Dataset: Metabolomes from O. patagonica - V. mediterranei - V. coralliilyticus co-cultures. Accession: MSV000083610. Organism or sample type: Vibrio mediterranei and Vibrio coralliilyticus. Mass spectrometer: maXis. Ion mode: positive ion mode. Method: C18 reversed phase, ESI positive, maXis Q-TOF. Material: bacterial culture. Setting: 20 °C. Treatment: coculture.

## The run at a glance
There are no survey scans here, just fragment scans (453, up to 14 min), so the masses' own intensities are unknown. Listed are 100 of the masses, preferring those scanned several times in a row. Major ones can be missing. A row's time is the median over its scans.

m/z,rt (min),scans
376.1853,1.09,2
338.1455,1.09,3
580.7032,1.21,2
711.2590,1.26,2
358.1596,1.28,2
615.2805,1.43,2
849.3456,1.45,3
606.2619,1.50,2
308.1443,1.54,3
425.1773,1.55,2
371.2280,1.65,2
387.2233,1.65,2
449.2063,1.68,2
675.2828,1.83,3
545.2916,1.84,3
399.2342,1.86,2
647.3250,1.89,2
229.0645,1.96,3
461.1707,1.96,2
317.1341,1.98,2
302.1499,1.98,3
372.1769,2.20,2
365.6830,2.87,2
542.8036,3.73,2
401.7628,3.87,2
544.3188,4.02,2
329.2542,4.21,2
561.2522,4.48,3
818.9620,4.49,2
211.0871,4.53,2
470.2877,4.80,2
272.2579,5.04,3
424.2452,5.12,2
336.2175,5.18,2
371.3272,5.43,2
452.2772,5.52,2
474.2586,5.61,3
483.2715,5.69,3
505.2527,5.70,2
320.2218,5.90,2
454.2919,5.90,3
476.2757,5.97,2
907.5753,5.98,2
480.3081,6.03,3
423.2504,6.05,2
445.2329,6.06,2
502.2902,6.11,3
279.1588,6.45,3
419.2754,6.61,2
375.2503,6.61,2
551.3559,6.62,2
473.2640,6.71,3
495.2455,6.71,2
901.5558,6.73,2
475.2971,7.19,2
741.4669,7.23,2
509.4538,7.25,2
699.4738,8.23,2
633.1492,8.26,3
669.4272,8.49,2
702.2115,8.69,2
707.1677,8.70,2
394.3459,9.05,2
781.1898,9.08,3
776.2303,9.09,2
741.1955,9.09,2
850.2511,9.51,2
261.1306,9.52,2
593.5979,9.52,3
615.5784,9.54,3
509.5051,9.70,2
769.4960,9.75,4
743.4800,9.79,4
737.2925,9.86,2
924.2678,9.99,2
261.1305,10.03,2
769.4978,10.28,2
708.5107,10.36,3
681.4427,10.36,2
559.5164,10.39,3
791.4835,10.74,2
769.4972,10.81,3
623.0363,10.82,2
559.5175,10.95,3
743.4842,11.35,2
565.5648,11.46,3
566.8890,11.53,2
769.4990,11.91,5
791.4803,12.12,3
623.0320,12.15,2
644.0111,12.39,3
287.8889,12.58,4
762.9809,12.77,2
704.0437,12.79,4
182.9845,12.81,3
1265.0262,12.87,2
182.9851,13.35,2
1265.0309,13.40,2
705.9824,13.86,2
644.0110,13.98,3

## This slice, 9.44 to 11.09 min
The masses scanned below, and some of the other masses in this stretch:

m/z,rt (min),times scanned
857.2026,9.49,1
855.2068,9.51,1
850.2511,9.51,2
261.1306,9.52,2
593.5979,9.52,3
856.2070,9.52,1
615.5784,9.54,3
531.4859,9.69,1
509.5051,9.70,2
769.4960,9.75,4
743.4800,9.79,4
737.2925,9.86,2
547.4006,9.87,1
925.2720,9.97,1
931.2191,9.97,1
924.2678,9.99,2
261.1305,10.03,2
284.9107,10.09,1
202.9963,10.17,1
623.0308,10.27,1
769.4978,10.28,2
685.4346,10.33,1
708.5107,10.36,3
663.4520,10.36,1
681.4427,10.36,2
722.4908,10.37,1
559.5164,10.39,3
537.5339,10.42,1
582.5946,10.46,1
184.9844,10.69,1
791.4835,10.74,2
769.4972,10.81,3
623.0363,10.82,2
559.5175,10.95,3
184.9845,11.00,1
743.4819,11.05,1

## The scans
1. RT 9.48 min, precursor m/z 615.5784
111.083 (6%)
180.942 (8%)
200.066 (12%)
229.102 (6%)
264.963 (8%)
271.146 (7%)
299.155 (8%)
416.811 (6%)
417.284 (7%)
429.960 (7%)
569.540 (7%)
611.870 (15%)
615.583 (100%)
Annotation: The ion is C38H76N2NaO2+. This ion alone may not settle the call.

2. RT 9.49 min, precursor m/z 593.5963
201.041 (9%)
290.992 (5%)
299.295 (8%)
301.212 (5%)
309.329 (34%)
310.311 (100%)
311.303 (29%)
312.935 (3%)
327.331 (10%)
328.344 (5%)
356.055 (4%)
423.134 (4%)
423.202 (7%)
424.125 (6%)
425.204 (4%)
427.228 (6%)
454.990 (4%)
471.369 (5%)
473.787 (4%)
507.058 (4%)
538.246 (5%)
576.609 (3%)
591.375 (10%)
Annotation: Likely formula C38H76N2O2 ([M+H]+, ion C38H77N2O2+). A better scan would help confirm this.
Peak assignments: m/z 299.295 C19H39O2+; m/z 310.311 C20H40NO+; m/z 311.303 C19H39N2O+
Chance of each structure for C38H76N2O2 [M+H]+: CCCCCCCCCCCCCCCCCC(=O)NCCNC(=O)CCCCCCCCCCCCCCCCC: 0.24; CC(C)CCCCCCCCCCCCCCC(=O)NCCNC(=O)CCCCCCCCCCCCCCC(C)C: 0.09; other: 0.67

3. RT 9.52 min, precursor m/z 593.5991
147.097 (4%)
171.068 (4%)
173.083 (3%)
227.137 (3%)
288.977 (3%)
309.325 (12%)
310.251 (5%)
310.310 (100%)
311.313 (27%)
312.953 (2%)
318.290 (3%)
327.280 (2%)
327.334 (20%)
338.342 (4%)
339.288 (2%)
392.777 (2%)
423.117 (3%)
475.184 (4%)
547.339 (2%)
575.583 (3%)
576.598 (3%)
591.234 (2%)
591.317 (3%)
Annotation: [M+H]+ of C38H76N2O2; probably CCCCCCCCCCCCCCCCCC(=O)NCCNC(=O)CCCCCCCCCCCCCCCCC or a near isomer. Likely class: Fatty Acyls.
Peak assignments: m/z 309.325 C20H41N2+; m/z 310.310 C20H40NO+; m/z 338.342 C22H44NO+

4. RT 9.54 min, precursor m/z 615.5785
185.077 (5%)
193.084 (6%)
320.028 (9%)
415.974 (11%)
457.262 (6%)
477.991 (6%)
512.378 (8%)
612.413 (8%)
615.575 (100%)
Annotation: Appears at about the same time as scan 3, and together they fit one molecule, C38H76N2O2, as [M+H]+ there and [M+Na]+ here. That would make the ion C38H76N2NaO2+.

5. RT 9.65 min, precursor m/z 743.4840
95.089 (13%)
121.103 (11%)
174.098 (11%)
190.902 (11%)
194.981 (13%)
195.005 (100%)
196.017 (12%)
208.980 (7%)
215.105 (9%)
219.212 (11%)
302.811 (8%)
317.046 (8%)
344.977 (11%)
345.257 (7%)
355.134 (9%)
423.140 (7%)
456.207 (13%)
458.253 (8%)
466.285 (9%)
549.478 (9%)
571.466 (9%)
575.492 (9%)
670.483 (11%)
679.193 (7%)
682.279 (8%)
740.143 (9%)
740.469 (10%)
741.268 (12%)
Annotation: Best ion formula, uncertain: C38H73NaO10P+.
Peak assignments: m/z 121.103 C9H13+; m/z 219.212 C16H27+

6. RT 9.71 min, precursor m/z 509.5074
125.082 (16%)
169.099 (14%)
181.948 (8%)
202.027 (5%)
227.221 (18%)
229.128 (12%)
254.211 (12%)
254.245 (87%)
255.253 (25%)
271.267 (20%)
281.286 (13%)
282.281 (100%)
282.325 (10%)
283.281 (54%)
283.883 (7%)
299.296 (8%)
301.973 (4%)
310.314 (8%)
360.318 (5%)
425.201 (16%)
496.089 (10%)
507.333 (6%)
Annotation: The ion is C32H65N2O2+. A better scan would help confirm this.

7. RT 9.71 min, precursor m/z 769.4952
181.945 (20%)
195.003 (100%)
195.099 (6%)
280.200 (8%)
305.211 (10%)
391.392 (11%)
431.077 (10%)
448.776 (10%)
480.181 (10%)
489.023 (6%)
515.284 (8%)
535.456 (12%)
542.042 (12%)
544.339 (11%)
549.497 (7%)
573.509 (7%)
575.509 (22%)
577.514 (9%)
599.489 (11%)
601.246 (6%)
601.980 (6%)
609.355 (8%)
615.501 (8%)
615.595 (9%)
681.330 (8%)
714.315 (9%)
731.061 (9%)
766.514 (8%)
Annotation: Best ion formula, uncertain: C40H75NaO10P+.
Peak assignments: m/z 195.003 C3H9NaO6P+; m/z 195.099 C9H16NaO3+; m/z 573.509 C34H69O6+ (C6H6NaO4P lost); m/z 575.509 C37H67O4+ (C3H8NaO6P lost); m/z 609.355 C31H55NaO8P+ (C9H20O2 lost)

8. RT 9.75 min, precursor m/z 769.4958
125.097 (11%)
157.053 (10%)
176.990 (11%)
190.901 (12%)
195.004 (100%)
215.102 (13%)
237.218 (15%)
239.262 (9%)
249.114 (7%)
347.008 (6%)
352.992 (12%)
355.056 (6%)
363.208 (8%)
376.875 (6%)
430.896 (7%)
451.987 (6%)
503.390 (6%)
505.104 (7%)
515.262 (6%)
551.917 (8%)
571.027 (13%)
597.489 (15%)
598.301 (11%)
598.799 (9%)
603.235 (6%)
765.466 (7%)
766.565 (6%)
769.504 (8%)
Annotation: Best ion formula, uncertain: C40H75NaO10P+.
Peak assignments: m/z 125.097 C8H13O+; m/z 237.218 C14H30NaO+; m/z 249.114 C14H17O4+; m/z 503.390 C28H56O5P+; m/z 769.504 C40H75NaO10P+ precursor

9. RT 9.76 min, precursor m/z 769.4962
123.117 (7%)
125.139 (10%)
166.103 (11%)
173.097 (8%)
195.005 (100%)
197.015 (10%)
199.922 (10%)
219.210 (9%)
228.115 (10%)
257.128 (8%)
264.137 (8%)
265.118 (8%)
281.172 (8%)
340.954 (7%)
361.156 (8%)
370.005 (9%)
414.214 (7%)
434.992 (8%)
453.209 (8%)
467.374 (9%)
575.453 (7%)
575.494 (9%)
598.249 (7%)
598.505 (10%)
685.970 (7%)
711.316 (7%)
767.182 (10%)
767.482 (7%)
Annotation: Best ion formula, uncertain: C40H75NaO10P+.
Peak assignments: m/z 123.117 C9H15+; m/z 173.097 C12H13O+; m/z 265.118 C9H23NaO5P+; m/z 281.172 C14H26NaO4+

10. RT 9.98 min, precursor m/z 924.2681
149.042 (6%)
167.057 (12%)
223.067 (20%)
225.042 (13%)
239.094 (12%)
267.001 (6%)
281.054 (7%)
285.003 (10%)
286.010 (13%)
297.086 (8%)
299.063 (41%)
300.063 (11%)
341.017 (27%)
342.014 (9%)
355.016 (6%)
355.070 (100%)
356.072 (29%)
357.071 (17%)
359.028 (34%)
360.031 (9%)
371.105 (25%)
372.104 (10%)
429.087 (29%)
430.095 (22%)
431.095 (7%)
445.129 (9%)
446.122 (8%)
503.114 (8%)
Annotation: Likely siloxane background ion.

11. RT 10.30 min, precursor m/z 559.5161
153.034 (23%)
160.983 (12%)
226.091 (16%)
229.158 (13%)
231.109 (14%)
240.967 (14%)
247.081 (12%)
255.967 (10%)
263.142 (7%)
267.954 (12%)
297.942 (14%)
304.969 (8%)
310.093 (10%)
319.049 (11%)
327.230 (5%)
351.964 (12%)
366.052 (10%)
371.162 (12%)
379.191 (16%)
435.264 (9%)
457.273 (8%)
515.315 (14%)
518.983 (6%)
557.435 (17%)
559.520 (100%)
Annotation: Best ion formula, uncertain: C34H68N2NaO2+. This ion alone may not settle the call. Some main peaks are unassigned, so the spectrum may be mixed.

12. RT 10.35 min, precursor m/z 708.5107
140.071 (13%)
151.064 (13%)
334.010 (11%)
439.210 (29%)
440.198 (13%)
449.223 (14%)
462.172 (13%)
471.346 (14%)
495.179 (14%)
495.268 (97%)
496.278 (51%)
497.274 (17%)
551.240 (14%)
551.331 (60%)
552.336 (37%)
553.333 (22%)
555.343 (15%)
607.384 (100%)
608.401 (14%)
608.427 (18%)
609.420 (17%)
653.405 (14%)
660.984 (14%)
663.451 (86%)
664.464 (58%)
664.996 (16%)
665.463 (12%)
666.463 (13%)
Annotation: Precursor loses C3H6 to 666.463, C2H7N to 663.451.

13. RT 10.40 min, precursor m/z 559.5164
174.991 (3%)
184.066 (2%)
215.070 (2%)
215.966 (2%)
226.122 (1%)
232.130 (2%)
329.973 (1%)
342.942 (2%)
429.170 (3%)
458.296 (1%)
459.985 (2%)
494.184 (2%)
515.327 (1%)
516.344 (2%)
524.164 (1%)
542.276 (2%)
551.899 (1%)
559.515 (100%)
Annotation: Best ion formula, uncertain: C34H68N2NaO2+. This ion alone may not settle the call.

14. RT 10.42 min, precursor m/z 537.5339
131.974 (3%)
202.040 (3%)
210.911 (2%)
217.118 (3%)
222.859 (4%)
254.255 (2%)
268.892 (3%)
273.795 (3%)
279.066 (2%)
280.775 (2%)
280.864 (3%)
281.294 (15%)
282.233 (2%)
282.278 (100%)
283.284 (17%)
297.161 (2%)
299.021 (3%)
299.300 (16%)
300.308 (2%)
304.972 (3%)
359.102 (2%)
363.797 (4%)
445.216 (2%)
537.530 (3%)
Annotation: Tentatively N-[2-(hexadecanoylamino)ethyl]hexadecanamide, CCCCCCCCCCCCCCCC(=O)NCCNC(=O)CCCCCCCCCCCCCCC or a related isomer (C34H68N2O2, [M+H]+). A better scan would help confirm this.
Peak assignments: m/z 281.294 C18H37N2+; m/z 282.278 C18H36NO+; m/z 537.530 C34H69N2O2+ precursor

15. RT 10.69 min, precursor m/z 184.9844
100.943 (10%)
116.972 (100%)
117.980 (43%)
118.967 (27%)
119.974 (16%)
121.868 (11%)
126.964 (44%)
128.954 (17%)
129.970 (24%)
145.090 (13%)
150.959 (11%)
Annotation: Likely inorganic or metal-containing ion.

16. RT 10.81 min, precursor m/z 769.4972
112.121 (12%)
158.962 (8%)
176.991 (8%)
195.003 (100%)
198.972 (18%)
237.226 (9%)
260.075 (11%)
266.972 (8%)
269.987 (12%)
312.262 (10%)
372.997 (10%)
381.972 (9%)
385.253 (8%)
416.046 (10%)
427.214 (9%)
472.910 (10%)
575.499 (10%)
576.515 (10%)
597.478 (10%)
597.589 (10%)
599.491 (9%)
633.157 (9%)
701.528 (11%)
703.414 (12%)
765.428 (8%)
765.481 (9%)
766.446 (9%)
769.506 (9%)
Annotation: Likely formula C40H75O10P ([M+Na]+, ion C40H75NaO10P+). Likely class: Glycerophospholipids.
Peak assignments: m/z 195.003 C3H9NaO6P+; m/z 769.506 C40H75NaO10P+ precursor

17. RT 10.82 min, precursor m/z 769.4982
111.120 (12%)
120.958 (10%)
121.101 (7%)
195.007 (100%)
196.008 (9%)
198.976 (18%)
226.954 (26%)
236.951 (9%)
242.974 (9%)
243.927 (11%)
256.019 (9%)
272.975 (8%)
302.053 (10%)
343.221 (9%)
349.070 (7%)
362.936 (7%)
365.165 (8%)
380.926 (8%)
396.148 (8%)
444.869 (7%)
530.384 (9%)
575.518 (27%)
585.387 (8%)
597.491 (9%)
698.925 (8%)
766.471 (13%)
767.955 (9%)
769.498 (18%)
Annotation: Likely formula C40H75O10P ([M+Na]+, ion C40H75NaO10P+). Likely class: Glycerophospholipids.
Peak assignments: m/z 121.101 C9H13+; m/z 198.976 C5H5NaO5P+; m/z 272.975 C7H7NaO8P+; m/z 769.498 C40H75NaO10P+ precursor

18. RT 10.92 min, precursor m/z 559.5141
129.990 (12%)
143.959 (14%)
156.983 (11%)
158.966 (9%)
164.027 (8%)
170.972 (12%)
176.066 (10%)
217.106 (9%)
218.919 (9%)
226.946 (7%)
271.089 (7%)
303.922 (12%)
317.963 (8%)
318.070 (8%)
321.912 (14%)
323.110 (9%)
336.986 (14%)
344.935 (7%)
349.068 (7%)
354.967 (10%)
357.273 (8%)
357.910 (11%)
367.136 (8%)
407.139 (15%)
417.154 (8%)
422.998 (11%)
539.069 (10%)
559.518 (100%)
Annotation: Best ion formula, uncertain: C34H68N2NaO2+. This ion alone may not settle the call.

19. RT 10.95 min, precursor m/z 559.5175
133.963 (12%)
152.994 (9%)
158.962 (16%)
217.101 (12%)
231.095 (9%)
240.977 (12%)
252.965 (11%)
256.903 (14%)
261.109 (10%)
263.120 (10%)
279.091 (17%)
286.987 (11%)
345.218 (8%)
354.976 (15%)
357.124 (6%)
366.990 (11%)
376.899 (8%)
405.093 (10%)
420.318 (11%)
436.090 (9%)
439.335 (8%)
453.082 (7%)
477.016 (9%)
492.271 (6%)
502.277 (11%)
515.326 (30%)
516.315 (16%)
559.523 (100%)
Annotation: Best ion formula, uncertain: C34H68N2NaO2+. This ion alone may not settle the call. Some main peaks are unassigned, so the spectrum may be mixed.

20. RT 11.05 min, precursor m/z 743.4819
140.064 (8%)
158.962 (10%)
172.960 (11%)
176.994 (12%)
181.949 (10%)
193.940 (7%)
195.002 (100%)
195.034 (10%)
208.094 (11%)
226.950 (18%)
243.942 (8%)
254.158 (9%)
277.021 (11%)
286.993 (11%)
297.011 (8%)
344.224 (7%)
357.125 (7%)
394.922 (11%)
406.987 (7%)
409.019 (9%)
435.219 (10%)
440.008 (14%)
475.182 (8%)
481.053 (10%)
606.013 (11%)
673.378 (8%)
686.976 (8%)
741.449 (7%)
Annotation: Best ion formula, uncertain: C38H73NaO10P+.
Peak assignments: m/z 172.960 C3H3NaO5P+; m/z 195.002 C3H9NaO6P+

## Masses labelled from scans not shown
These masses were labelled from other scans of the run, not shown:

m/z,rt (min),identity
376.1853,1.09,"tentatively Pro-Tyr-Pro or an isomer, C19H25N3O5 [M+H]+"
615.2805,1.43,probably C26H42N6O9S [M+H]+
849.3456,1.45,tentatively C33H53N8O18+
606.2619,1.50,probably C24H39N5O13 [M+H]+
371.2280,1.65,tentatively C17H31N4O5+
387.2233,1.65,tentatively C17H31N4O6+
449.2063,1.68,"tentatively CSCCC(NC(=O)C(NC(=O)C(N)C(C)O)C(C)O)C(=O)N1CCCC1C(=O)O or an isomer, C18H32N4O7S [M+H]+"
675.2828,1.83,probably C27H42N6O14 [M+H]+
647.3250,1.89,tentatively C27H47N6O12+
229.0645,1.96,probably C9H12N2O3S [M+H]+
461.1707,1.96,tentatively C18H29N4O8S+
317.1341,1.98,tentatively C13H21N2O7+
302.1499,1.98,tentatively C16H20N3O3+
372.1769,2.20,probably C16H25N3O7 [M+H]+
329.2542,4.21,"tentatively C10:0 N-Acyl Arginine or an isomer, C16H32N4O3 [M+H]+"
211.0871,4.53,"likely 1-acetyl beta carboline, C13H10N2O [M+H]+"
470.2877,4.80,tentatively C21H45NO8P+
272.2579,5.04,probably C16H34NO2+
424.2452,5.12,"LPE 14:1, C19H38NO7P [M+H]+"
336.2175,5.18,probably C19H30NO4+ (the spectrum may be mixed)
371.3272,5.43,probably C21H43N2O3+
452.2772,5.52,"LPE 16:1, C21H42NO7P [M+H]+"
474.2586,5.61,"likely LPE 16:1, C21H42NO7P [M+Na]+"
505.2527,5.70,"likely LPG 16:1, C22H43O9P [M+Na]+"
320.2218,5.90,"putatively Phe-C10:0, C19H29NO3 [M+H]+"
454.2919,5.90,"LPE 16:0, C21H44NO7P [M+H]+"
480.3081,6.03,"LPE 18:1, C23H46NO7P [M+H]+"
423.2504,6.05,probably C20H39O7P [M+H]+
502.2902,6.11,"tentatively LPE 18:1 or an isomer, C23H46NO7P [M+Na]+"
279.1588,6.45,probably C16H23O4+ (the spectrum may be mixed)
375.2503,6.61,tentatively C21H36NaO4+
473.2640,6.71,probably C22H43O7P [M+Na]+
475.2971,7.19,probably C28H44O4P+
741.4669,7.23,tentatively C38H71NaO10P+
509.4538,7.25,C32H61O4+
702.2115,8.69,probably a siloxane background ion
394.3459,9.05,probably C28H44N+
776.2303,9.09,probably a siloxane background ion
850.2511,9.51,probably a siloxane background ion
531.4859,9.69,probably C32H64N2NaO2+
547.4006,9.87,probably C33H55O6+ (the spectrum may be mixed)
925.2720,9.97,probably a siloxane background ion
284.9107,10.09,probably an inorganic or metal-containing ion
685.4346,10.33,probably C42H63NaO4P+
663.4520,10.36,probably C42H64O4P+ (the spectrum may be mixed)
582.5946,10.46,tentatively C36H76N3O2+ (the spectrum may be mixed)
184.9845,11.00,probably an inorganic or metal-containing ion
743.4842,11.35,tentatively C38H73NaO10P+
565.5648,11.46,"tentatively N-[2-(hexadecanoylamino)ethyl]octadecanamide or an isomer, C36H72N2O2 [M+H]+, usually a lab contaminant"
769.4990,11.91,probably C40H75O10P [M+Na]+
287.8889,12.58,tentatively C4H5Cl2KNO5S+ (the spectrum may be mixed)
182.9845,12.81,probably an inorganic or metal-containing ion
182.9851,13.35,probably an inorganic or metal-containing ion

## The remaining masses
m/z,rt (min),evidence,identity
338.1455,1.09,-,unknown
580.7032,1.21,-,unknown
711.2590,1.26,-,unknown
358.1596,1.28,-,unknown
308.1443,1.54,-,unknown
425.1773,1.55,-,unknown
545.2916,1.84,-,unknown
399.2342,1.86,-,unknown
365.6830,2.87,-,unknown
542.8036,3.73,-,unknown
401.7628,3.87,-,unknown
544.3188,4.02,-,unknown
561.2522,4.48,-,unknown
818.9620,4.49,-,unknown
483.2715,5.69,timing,probably [M+H]+ of the molecule that gives 505.2527 (likely LPG 16:1)
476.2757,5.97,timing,probably [M+Na]+ of the molecule that gives 454.2919 (LPE 16:0)
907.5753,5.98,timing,probably [2M+H]+ of the molecule that gives 454.2919 (LPE 16:0)
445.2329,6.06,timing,probably [M+Na]+ of the molecule that gives 423.2504 (C20H39O7P)
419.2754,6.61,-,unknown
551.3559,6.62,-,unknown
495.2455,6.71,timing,probably [M+2Na-H]+ of the molecule that gives 473.2640 (C22H43O7P)
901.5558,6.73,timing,probably [2M+H]+ of the molecule that gives 473.2640 (C22H43O7P)
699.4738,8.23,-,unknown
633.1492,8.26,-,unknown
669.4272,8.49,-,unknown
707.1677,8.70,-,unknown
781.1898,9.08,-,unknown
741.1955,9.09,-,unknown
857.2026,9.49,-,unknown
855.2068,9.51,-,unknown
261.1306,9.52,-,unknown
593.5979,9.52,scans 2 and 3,"likely CCCCCCCCCCCCCCCCCC(=O)NCCNC(=O)CCCCCCCCCCCCCCCCC or an isomer, C38H76N2O2 [M+H]+, usually a lab contaminant"
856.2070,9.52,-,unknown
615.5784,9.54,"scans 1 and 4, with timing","probably [M+Na]+ of the molecule that gives 593.5979 (C38H76N2O2), usually a lab contaminant"
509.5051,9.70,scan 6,probably C32H65N2O2+
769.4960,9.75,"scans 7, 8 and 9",tentatively C40H75NaO10P+
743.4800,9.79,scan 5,tentatively C38H73NaO10P+
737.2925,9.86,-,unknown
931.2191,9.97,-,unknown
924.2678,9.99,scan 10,probably a siloxane background ion
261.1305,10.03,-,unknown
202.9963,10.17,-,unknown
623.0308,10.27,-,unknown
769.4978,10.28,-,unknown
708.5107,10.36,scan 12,unknown
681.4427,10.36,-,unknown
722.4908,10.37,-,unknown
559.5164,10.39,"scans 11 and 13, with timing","probably [M+Na]+ of the molecule that gives 537.5339 (tentatively N-[2-(hexadecanoylamino)ethyl]hexadecanamide or an isomer), usually a lab contaminant"
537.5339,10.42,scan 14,"tentatively N-[2-(hexadecanoylamino)ethyl]hexadecanamide or an isomer, C34H68N2O2 [M+H]+, usually a lab contaminant"
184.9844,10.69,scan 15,probably an inorganic or metal-containing ion
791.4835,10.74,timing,probably [M+2Na-H]+ of the molecule that gives 769.4972 (C40H75O10P)
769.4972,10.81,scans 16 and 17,probably C40H75O10P [M+Na]+
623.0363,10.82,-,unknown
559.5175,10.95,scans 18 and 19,tentatively C34H68N2NaO2+
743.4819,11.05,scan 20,tentatively C38H73NaO10P+
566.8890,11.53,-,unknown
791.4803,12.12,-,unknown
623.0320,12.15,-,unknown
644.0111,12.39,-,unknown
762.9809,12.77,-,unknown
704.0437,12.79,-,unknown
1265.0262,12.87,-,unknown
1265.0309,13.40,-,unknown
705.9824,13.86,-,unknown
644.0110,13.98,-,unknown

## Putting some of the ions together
- At 5.70 min, 2 masses probably come from one molecule, likely LPG 16:1 (C22H43O9P): 505.2527 [M+Na]+ and 483.2715 [M+H]+.
- At 5.90 min, 3 masses probably come from one molecule, LPE 16:0 (C21H44NO7P): 454.2919 [M+H]+, 476.2757 [M+Na]+ and 907.5753 [2M+H]+.
- At 6.05 min, 2 masses probably come from one molecule, C20H39O7P: 423.2504 [M+H]+ and 445.2329 [M+Na]+.
- At 6.71 min, 3 masses probably come from one molecule, C22H43O7P: 473.2640 [M+Na]+, 495.2455 [M+2Na-H]+ and 901.5558 [2M+H]+.
- At 9.52 min, 2 masses probably come from one molecule, likely CCCCCCCCCCCCCCCCCC(=O)NCCNC(=O)CCCCCCCCCCCCCCCCC or an isomer (C38H76N2O2), usually a lab contaminant: 593.5979 [M+H]+ and 615.5784 [M+Na]+.
- At 10.42 min, 2 masses probably come from one molecule, tentatively N-[2-(hexadecanoylamino)ethyl]hexadecanamide or an isomer (C34H68N2O2), usually a lab contaminant: 537.5339 [M+H]+ and 559.5164 [M+Na]+.
- At 10.81 min, 2 masses probably come from one molecule, C40H75O10P: 769.4972 [M+Na]+ and 791.4835 [M+2Na-H]+.